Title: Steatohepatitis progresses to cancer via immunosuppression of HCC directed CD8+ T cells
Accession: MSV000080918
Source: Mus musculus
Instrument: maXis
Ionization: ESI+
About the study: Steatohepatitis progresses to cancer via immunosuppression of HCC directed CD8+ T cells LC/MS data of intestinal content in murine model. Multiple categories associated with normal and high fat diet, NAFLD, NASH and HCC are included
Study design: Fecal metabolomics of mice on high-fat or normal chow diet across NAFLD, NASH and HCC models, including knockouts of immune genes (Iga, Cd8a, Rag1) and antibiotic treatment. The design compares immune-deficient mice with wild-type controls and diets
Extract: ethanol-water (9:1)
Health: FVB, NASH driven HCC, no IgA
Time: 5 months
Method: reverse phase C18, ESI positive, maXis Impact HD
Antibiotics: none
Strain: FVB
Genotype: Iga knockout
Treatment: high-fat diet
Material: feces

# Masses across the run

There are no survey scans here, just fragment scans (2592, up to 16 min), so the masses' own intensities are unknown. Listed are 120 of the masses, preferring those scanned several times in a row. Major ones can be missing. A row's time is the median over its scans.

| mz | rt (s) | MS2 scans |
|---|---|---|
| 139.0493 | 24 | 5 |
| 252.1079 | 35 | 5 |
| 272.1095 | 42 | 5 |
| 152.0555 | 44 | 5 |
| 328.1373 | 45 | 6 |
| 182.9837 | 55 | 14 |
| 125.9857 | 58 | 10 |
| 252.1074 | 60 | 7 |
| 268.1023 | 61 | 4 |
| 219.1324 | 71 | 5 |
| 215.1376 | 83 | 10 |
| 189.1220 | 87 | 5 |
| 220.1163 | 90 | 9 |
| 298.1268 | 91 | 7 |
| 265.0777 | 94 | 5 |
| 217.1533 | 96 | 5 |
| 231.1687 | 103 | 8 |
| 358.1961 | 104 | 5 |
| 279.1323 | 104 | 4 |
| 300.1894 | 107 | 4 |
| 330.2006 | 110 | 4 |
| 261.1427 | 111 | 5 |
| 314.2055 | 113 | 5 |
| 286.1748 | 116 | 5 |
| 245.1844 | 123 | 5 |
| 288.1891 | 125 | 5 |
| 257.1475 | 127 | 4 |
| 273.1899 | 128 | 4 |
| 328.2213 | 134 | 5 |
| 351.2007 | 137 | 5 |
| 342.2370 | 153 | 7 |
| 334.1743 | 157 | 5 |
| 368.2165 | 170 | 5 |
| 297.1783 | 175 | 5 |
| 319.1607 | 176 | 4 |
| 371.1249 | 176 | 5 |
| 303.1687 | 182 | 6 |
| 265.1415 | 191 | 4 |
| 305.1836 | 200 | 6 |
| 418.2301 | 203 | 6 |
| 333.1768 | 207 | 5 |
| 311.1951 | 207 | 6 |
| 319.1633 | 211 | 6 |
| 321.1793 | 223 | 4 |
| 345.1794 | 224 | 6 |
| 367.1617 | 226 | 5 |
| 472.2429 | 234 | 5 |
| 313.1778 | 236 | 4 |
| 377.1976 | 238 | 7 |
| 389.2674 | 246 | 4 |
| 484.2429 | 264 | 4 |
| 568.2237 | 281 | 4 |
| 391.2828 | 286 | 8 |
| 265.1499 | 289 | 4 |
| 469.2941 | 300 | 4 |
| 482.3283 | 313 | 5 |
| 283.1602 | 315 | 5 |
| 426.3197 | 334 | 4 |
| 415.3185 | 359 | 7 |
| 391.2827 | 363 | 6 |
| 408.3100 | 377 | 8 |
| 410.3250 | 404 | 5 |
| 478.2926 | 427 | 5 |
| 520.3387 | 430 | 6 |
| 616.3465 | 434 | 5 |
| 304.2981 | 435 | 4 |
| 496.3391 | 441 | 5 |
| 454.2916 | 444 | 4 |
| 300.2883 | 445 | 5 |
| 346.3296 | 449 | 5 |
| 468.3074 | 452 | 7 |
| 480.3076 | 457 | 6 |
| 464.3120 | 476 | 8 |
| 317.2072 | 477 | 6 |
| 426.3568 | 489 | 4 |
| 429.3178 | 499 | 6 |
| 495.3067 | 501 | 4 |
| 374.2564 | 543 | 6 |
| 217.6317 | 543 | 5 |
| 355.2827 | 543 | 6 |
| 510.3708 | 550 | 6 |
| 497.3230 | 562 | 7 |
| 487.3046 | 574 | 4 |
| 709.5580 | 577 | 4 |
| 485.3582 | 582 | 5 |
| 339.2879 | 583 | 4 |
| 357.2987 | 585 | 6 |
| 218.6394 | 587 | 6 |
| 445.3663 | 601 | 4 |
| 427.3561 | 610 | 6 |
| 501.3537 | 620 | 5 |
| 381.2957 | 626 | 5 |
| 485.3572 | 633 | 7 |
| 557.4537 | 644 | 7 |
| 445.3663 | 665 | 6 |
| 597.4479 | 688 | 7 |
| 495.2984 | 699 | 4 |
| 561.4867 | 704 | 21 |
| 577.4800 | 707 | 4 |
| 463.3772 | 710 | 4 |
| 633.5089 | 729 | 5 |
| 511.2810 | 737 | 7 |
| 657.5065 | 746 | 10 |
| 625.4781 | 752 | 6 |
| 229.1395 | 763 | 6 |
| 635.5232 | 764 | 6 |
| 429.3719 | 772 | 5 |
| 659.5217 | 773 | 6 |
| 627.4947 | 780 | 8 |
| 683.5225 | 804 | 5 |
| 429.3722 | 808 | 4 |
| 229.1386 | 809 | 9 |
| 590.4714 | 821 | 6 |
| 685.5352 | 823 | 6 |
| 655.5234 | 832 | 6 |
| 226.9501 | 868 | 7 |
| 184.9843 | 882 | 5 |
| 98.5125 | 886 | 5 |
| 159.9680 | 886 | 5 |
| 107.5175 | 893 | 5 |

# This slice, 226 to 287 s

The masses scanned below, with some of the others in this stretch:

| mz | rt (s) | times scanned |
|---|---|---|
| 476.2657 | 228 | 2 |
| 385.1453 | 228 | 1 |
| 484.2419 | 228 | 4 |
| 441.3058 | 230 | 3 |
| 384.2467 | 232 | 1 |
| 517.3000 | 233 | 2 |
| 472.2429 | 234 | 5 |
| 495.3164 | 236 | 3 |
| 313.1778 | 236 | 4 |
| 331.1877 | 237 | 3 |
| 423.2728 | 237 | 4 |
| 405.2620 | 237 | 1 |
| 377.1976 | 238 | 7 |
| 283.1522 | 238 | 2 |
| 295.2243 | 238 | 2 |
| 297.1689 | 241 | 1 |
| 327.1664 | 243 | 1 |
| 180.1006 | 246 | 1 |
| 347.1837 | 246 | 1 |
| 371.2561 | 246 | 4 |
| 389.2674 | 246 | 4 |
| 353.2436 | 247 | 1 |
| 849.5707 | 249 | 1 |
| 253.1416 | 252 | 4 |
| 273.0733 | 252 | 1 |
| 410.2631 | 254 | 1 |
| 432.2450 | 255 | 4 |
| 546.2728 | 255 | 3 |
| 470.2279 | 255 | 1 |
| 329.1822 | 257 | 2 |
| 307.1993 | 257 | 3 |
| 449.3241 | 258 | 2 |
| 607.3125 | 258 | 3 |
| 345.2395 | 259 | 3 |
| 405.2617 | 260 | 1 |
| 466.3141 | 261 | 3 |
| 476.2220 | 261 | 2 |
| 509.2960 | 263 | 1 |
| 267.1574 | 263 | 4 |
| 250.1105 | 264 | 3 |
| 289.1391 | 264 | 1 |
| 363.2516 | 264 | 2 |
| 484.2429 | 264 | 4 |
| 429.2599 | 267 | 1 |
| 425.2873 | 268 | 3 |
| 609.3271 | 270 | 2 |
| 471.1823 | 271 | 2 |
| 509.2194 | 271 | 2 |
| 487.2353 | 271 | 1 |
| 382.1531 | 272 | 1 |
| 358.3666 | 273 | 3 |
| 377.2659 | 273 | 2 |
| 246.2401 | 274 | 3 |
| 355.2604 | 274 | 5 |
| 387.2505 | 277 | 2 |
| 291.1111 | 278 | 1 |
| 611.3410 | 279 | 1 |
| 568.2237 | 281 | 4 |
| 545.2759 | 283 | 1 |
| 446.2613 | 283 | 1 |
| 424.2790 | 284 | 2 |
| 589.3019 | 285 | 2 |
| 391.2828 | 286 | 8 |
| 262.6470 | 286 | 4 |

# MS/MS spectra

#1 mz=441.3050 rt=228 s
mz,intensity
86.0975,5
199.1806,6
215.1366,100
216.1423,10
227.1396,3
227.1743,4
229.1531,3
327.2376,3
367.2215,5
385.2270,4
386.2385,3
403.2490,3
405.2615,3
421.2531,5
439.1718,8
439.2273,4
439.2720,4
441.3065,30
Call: Ion C22H41N4O5+, likely [M+H]+ of C22H40N4O5; structure open.
Possible structures for C22H40N4O5 [M+H]+ (probability):
  CC(C)CC(N)C(=O)NC(CC(C)C)C(=O)N1CCCC1C(=O)NC(C(=O)O)C(C)C (in silico) 0.05
  CCC(C)C(NC(=O)C(N)CC(C)C)C(=O)N1CCCC1C(=O)NC(C(=O)O)C(C)C (in silico) 0.03
  CCC(C)C(N)C(=O)NC(CC(C)C)C(=O)N1CCCC1C(=O)NC(C(=O)O)C(C)C (in silico) 0.03
  not listed 0.89
Annotated peaks:
  441.3065: precursor
  367.2215: C19H31N2O5+ (loss of C3H10N2)
  215.1366: C10H19N2O3+
  199.1806: C11H23N2O+
  86.0975: C5H12N+

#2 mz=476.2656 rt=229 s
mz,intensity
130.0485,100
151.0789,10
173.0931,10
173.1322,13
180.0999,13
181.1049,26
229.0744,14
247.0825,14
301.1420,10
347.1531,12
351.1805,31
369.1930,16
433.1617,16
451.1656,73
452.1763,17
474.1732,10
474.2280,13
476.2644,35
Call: Tentative composition C23H42NO7S+. This scan alone may not settle the call.
Annotated peaks:
  476.2644: precursor
  351.1805: C16H31O6S+
  347.1531: C16H27O6S+
  229.0744: C7H17O6S+
  180.0999: C10H14NO2+
  173.1322: C13H17+
  151.0789: C6H15O2S+
  130.0485: C5H8NO3+

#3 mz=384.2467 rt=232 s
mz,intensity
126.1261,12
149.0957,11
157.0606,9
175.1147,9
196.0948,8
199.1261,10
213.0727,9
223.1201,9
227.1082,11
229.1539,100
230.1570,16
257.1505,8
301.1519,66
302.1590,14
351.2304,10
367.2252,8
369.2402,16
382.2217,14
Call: By mass alone: 126.1261 C8H16N+.

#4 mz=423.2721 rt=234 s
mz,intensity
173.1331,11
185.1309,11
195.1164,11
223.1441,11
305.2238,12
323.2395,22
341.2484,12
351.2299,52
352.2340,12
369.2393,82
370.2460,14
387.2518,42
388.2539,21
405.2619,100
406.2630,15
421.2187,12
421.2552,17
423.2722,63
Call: Ion C24H39O6+, likely [M+H]+ of C24H38O6; structure open. Class: Steroids and steroid derivatives.
Possible structures for C24H38O6 [M+H]+ (probability):
  CC(CCC(=O)O)C1CCC2C3C(O)CC4CC(O)CCC4(C)C3C(=O)C(O)C12C 0.20
  CC(CCC(=O)O)C1CCC2C3C(O)CC4CC(O)CCC4(C)C3(O)CC(=O)C12C 0.08
  CC(CCC(=O)O)C1CCC2C3C(=O)C(O)C4CC(O)CCC4(C)C3CC(O)C12C 0.07
  not listed 0.65
Annotated peaks:
  423.2722: precursor
  405.2619: C24H37O5+ (loss of H2O)
  387.2518: C24H35O4+ (loss of 2 H2O)
  369.2393: C24H33O3+ (loss of 3 H2O)
  351.2299: C24H31O2+
  341.2484: C23H33O2+
  323.2395: C16H35O6+
  305.2238: C23H29+
  195.1164: C15H15+
  185.1309: C14H17+
  173.1331: C13H17+

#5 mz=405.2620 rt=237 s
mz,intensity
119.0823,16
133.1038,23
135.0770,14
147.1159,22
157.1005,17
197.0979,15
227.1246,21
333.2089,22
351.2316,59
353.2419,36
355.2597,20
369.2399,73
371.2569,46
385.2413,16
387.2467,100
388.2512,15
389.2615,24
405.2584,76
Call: Elutes with scan 4, and together they fit one molecule, C24H38O6, as [M+H]+ there and [M+H-H2O]+ here. The ion is then C24H37O5+.

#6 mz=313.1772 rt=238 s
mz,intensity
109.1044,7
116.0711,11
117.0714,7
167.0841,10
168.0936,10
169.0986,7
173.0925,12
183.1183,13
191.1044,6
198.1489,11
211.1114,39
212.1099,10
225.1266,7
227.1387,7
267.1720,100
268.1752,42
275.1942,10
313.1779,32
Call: Ion formula C20H25O3+; adduct and structure open. This scan alone may not settle the call.
Annotated peaks:
  313.1779: precursor
  267.1720: C19H23O+ (loss of CH2O2)
  225.1266: C16H17O+ (loss of C4H8O2)
  211.1114: C15H15O+
  191.1044: C12H15O2+
  169.0986: C13H13+
  167.0841: C13H11+

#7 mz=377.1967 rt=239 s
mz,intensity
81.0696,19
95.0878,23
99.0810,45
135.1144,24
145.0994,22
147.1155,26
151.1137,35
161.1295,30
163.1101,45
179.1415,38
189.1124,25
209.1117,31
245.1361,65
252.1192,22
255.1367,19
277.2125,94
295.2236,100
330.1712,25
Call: Unknown.

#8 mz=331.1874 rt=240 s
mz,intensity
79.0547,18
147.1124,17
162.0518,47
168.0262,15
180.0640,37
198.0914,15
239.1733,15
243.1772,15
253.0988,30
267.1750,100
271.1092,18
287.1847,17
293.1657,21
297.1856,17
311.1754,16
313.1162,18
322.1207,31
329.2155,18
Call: By mass alone: 79.0547 C6H7+.

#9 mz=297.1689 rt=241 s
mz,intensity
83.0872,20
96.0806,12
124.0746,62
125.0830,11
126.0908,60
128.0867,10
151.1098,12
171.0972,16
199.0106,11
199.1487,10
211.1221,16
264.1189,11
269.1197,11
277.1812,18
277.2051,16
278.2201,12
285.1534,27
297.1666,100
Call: Neutral losses: C6H10O4 to 151.1098. By mass alone: 96.0806 C6H10N+.

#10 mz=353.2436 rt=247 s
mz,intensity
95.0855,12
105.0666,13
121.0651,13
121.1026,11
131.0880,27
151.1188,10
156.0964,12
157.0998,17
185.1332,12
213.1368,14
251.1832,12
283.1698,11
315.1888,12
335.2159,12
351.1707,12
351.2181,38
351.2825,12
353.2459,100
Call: Tentative composition C24H33O2+. This scan alone may not settle the call.

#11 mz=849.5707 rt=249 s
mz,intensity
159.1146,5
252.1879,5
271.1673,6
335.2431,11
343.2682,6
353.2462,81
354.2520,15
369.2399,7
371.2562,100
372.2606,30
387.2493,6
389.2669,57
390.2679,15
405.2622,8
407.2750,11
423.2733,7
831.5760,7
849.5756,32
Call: Ion formula C48H81O12+; adduct and structure open.
Annotated peaks:
  849.5756: precursor
  423.2733: C24H39O6+
  405.2622: C24H37O5+
  389.2669: C24H37O4+
  387.2493: C24H35O4+
  371.2562: C24H35O3+
  369.2399: C24H33O3+
  353.2462: C24H33O2+
  335.2431: C17H35O6+
  271.1673: C18H23O2+
  159.1146: C12H15+

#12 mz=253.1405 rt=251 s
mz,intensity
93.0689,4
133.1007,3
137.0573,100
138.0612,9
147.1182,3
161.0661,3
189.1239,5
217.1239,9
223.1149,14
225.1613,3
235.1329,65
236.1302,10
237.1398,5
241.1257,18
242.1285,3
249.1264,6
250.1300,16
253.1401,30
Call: Tentative composition C14H21O4+. This scan alone may not settle the call. Some main peaks are unassigned, so the spectrum may be mixed.

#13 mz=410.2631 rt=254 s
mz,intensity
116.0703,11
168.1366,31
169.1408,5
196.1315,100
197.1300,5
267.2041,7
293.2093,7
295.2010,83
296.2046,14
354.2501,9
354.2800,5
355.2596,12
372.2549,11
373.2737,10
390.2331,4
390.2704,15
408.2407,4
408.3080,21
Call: Ion C21H36N3O5+, likely [M+H]+ of C21H35N3O5; structure open.
Annotated peaks:
  355.2596: C19H35N2O4+ (loss of C2HNO)
  295.2010: C16H27N2O3+
  293.2093: C18H29O3+
  267.2041: C15H27N2O2+
  197.1300: C15H17+
  196.1315: C11H18NO2+
  168.1366: C10H18NO+
  116.0703: C5H10NO2+

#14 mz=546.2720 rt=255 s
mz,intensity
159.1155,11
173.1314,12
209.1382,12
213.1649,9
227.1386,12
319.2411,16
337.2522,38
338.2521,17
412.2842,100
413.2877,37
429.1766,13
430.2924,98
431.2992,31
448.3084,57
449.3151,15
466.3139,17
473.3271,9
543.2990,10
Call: Ion C26H44NO9S+, likely [M+H]+ of C26H43NO9S; structure open.
Annotated peaks:
  466.3139: C26H44NO6+ (loss of SO3)
  448.3084: C26H42NO5+ (loss of H2O4S)
  431.2992: C23H43O7+
  430.2924: C23H44NO4S+
  209.1382: C9H21O5+
  173.1314: C13H17+
  159.1155: C12H15+

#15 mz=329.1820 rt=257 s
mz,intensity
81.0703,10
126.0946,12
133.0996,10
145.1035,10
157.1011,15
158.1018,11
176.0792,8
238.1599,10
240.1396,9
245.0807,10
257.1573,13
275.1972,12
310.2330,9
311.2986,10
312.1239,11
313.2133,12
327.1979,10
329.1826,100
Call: Tentative composition C17H26N2NaO3+. Another ion of the same compound would help confirm this.

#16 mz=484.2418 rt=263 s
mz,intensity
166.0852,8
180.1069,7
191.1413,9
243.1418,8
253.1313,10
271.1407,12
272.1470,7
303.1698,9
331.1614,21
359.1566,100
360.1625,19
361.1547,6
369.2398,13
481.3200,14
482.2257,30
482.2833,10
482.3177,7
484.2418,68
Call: Ion C26H34N3O6+, likely [M+H]+ of C26H33N3O6; structure open. This scan alone may not settle the call.
Annotated peaks:
  484.2418: precursor
  369.2398: C24H33O3+
  359.1566: C19H23N2O5+
  331.1614: C18H23N2O4+
  272.1470: C13H22NO5+
  253.1313: C16H17N2O+
  191.1413: C13H19O+
  166.0852: C9H12NO2+

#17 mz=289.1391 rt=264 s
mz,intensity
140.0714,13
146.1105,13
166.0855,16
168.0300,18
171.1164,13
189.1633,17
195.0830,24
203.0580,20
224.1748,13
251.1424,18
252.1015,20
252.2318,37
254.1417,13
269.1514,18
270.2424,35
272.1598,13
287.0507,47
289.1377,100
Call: Tentative composition C15H22NaO4+. This scan alone may not settle the call. Some main peaks are unassigned, so the spectrum may be mixed.

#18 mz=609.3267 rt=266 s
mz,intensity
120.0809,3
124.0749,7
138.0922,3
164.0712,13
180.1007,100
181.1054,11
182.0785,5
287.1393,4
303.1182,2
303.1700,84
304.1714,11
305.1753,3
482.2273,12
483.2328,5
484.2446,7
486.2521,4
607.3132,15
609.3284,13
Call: Ion C33H45N4O7+, likely [M+H]+ of C33H44N4O7; structure open.
Annotated peaks:
  609.3284: precursor
  180.1007: C10H14NO2+
  164.0712: C9H10NO2+
  124.0749: C7H10NO+

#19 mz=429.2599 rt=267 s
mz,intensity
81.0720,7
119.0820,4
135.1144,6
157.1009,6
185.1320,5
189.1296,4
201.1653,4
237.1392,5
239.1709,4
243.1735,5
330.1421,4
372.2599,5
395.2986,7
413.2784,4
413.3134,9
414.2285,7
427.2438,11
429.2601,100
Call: Ion formula C24H38NaO5+; adduct and structure open. Another ion of the same compound would help confirm this.

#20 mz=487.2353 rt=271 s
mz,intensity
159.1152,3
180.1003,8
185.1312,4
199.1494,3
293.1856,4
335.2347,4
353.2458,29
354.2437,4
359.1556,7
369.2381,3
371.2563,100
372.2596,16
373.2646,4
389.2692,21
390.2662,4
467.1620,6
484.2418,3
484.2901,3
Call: Ion C24H39O8S+, likely [M+H]+ of C24H38O8S; structure open.
Possible structures for C24H38O8S [M+H]+ (probability):
  CC(CCC(=O)O)C1CCC2C3C(OS(=O)(=O)O)CC4CC(=O)CCC4(C)C3CC(O)C12C 0.32
  CC(CCC(=O)O)C1CCC2C3C(O)CC4CC(=O)CCC4(C)C3CC(OS(=O)(=O)O)C12C (in silico) 0.04
  CC(CCC(=O)O)C1CCC2C3C(O)C=C4CC(OS(=O)(=O)O)CCC4(C)C3CC(O)C12C (in silico) 0.03
  not listed 0.61
Annotated peaks:
  389.2692: C24H37O4+ (loss of H2O4S)
  371.2563: C21H39O3S+
  353.2458: C21H37O2S+
  185.1312: C14H17+

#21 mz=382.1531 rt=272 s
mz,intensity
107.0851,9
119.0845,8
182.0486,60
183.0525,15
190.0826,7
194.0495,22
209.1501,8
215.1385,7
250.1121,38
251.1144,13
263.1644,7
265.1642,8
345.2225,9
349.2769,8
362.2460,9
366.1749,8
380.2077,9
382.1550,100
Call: Tentative composition C16H24N5O4S+.
Possible structures for C16H23N5O4S [M+H]+ (probability):
  CSc1nc(NCC=C(C)C)c2ncn(C3OC(CO)C(O)C3O)c2n1 0.38
  C=C(C)CCNc1nc(SC)nc2c1ncn2C1OC(CO)C(O)C1O 0.06
  CSc1nc2c(NCC=C(C)C)ncnc2n1C1OC(CO)C(O)C1O 0.05
  not listed 0.51
Annotated peaks:
  382.1550: precursor
  265.1642: C13H21N4O2+
  250.1121: C11H16N5S+
  215.1385: C10H19N2O3+
  194.0495: C7H8N5S+
  190.0826: C6H12N3O4+
  119.0845: C9H11+
  107.0851: C8H11+

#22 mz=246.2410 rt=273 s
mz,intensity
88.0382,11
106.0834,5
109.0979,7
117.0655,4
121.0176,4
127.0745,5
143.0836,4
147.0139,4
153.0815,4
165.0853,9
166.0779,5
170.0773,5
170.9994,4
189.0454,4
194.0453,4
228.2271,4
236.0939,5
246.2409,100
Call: Tentative composition C14H32NO2+. This scan alone may not settle the call.

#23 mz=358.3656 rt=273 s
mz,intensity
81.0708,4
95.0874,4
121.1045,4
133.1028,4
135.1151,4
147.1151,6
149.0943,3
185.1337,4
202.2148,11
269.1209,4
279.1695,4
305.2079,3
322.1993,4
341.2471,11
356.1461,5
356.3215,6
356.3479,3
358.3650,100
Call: Tentative composition C22H48NO2+. This scan alone may not settle the call.

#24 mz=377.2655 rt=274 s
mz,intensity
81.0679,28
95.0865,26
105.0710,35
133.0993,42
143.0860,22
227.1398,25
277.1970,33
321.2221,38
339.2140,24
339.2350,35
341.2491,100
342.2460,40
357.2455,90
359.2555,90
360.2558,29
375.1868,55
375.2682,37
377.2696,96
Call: Ion formula C23H37O4+; adduct and structure open. This scan alone may not settle the call.

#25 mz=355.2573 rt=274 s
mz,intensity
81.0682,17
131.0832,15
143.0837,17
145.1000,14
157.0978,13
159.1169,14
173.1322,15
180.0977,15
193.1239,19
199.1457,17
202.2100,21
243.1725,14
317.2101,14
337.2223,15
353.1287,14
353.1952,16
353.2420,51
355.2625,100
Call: Unassigned.

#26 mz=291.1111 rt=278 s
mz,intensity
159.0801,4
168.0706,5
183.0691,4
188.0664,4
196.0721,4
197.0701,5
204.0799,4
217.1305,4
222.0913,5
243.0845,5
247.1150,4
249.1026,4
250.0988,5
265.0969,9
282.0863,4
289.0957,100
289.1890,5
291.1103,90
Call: Tentative composition C18H15N2O2+. This scan alone may not settle the call.

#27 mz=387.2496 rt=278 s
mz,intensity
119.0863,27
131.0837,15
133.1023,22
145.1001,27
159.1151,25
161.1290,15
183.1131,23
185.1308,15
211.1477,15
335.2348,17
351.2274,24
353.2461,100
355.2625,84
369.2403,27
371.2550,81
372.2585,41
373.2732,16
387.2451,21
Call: Tentative composition C24H35O4+.

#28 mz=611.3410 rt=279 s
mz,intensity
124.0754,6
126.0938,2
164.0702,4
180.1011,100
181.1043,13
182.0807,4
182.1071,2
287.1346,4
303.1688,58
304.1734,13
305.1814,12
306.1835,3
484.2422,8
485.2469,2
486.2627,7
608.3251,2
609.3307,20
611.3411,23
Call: Ion C33H47N4O7+, likely [M+H]+ of C33H46N4O7; structure open.
Annotated peaks:
  611.3411: precursor
  303.1688: C17H23N2O3+
  180.1011: C10H14NO2+
  124.0754: C7H10NO+

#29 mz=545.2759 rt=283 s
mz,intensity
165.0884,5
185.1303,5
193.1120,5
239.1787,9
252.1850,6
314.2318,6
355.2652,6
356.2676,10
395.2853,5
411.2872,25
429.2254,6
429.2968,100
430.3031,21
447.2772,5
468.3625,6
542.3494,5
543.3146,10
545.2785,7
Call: Tentative composition C27H45O9S+. Class: Steroids and steroid derivatives. This scan alone may not settle the call.
Annotated peaks:
  545.2785: precursor
  447.2772: C23H43O6S+ (loss of C4H2O3)
  429.2968: C24H45O4S+
  411.2872: C24H43O3S+
  239.1787: C18H23+
  185.1303: C14H17+
  165.0884: C10H13O2+

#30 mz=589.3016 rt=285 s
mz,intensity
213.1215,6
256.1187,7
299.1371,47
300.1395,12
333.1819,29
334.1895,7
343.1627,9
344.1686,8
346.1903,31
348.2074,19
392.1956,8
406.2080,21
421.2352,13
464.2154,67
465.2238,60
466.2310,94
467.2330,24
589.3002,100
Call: Ion C33H41N4O6+, likely [M+H]+ of C33H40N4O6; structure open. Class: Tetrapyrroles and derivatives.
Possible structures for C33H40N4O6 [M+H]+ (probability):
  CC=C1C(=CC2=NC(=Cc3[nH]c(CC4NC(=O)C(CC)=C4C)c(C)c3CCC(=O)O)C(CCC(=O)O)=C2C)NC(=O)C1C (in silico) 0.13
  not listed 0.87
Annotated peaks:
  589.3002: precursor
  465.2238: C28H33O6+
  348.2074: C22H26N3O+
  346.1903: C22H24N3O+
  334.1895: C21H24N3O+
  299.1371: C17H19N2O3+
  256.1187: C12H18NO5+
  213.1215: C10H17N2O3+

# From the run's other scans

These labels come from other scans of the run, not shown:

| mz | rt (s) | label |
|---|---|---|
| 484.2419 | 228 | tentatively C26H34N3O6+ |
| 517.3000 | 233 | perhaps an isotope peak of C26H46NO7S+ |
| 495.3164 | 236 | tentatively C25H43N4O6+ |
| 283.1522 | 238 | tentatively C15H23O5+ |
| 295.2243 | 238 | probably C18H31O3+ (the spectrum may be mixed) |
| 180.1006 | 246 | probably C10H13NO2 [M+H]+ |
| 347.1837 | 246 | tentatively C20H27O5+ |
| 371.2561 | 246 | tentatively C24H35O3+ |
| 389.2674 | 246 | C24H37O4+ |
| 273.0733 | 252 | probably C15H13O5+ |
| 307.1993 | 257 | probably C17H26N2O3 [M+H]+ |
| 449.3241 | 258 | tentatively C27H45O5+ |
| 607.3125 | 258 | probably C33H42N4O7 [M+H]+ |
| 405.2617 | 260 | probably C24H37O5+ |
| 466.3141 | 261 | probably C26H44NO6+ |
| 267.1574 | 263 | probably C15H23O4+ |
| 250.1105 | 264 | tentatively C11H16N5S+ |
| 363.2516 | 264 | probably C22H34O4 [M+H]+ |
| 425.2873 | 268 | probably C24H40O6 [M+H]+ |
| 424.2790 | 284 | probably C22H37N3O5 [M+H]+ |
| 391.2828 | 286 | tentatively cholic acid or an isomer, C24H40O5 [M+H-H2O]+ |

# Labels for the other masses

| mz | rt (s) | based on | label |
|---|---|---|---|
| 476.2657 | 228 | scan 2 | tentatively C23H42NO7S+ |
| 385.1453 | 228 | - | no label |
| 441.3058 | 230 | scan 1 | probably C22H40N4O5 [M+H]+ |
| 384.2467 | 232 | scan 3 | no label |
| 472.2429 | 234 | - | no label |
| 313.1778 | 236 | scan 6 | probably C20H25O3+ |
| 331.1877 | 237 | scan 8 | no label |
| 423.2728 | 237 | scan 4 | probably C24H38O6 [M+H]+ |
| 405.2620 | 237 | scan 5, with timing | probably [M+H-H2O]+ of the molecule that gives 423.2728 (C24H38O6) |
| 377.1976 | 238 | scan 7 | no label |
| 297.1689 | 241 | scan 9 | no label |
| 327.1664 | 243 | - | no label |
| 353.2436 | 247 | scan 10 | tentatively C24H33O2+ |
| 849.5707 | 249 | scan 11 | C48H81O12+ |
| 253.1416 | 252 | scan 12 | tentatively C14H21O4+ (the spectrum may be mixed) |
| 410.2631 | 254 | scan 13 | probably C21H35N3O5 [M+H]+ |
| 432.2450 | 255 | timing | probably [M+Na]+ of the molecule that gives 410.2631 (C21H35N3O5) |
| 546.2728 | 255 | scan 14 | probably C26H43NO9S [M+H]+ |
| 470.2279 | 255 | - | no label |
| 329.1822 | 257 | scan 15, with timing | probably [M+Na]+ of the molecule that gives 307.1993 (C17H26N2O3) |
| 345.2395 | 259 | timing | probably [M+H-H2O]+ of the molecule that gives 363.2516 (C22H34O4) |
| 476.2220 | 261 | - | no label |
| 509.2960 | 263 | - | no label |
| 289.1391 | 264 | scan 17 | tentatively C15H22NaO4+ (the spectrum may be mixed) |
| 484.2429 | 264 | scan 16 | probably C26H33N3O6 [M+H]+ |
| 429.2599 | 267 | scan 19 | probably C24H38NaO5+ |
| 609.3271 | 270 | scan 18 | probably C33H44N4O7 [M+H]+ |
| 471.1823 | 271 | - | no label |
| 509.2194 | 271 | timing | probably [M+Na]+ of the molecule that gives 487.2353 (C24H38O8S) |
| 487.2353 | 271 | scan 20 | probably C24H38O8S [M+H]+ |
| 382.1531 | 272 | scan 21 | tentatively C16H24N5O4S+ |
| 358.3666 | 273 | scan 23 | tentatively C22H48NO2+ |
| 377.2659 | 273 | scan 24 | probably C23H37O4+ |
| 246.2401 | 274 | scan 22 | tentatively C14H32NO2+ |
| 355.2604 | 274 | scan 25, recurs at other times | no label (perhaps background, or a peak's tail) |
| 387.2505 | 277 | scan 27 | tentatively C24H35O4+ |
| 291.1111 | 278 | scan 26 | tentatively C18H15N2O2+ |
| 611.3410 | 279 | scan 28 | probably C33H46N4O7 [M+H]+ |
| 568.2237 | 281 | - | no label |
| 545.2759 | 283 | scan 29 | tentatively C27H45O9S+ |
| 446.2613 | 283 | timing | probably [M+Na]+ of the molecule that gives 424.2790 (C22H37N3O5) |
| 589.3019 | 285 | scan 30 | probably C33H40N4O6 [M+H]+ |
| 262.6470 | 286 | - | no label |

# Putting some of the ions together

- At 237 s, 2 masses probably come from one molecule, C24H38O6: 423.2728 [M+H]+ and 405.2620 [M+H-H2O]+.
- At 254 s, 2 masses probably come from one molecule, C21H35N3O5: 410.2631 [M+H]+ and 432.2450 [M+Na]+.
- At 257 s, 2 masses probably come from one molecule, C17H26N2O3: 307.1993 [M+H]+ and 329.1822 [M+Na]+.
- At 264 s, 2 masses probably come from one molecule, C22H34O4: 363.2516 [M+H]+ and 345.2395 [M+H-H2O]+.
- At 271 s, 2 masses probably come from one molecule, C24H38O8S: 487.2353 [M+H]+ and 509.2194 [M+Na]+.
- At 284 s, 2 masses probably come from one molecule, C22H37N3O5: 424.2790 [M+H]+ and 446.2613 [M+Na]+.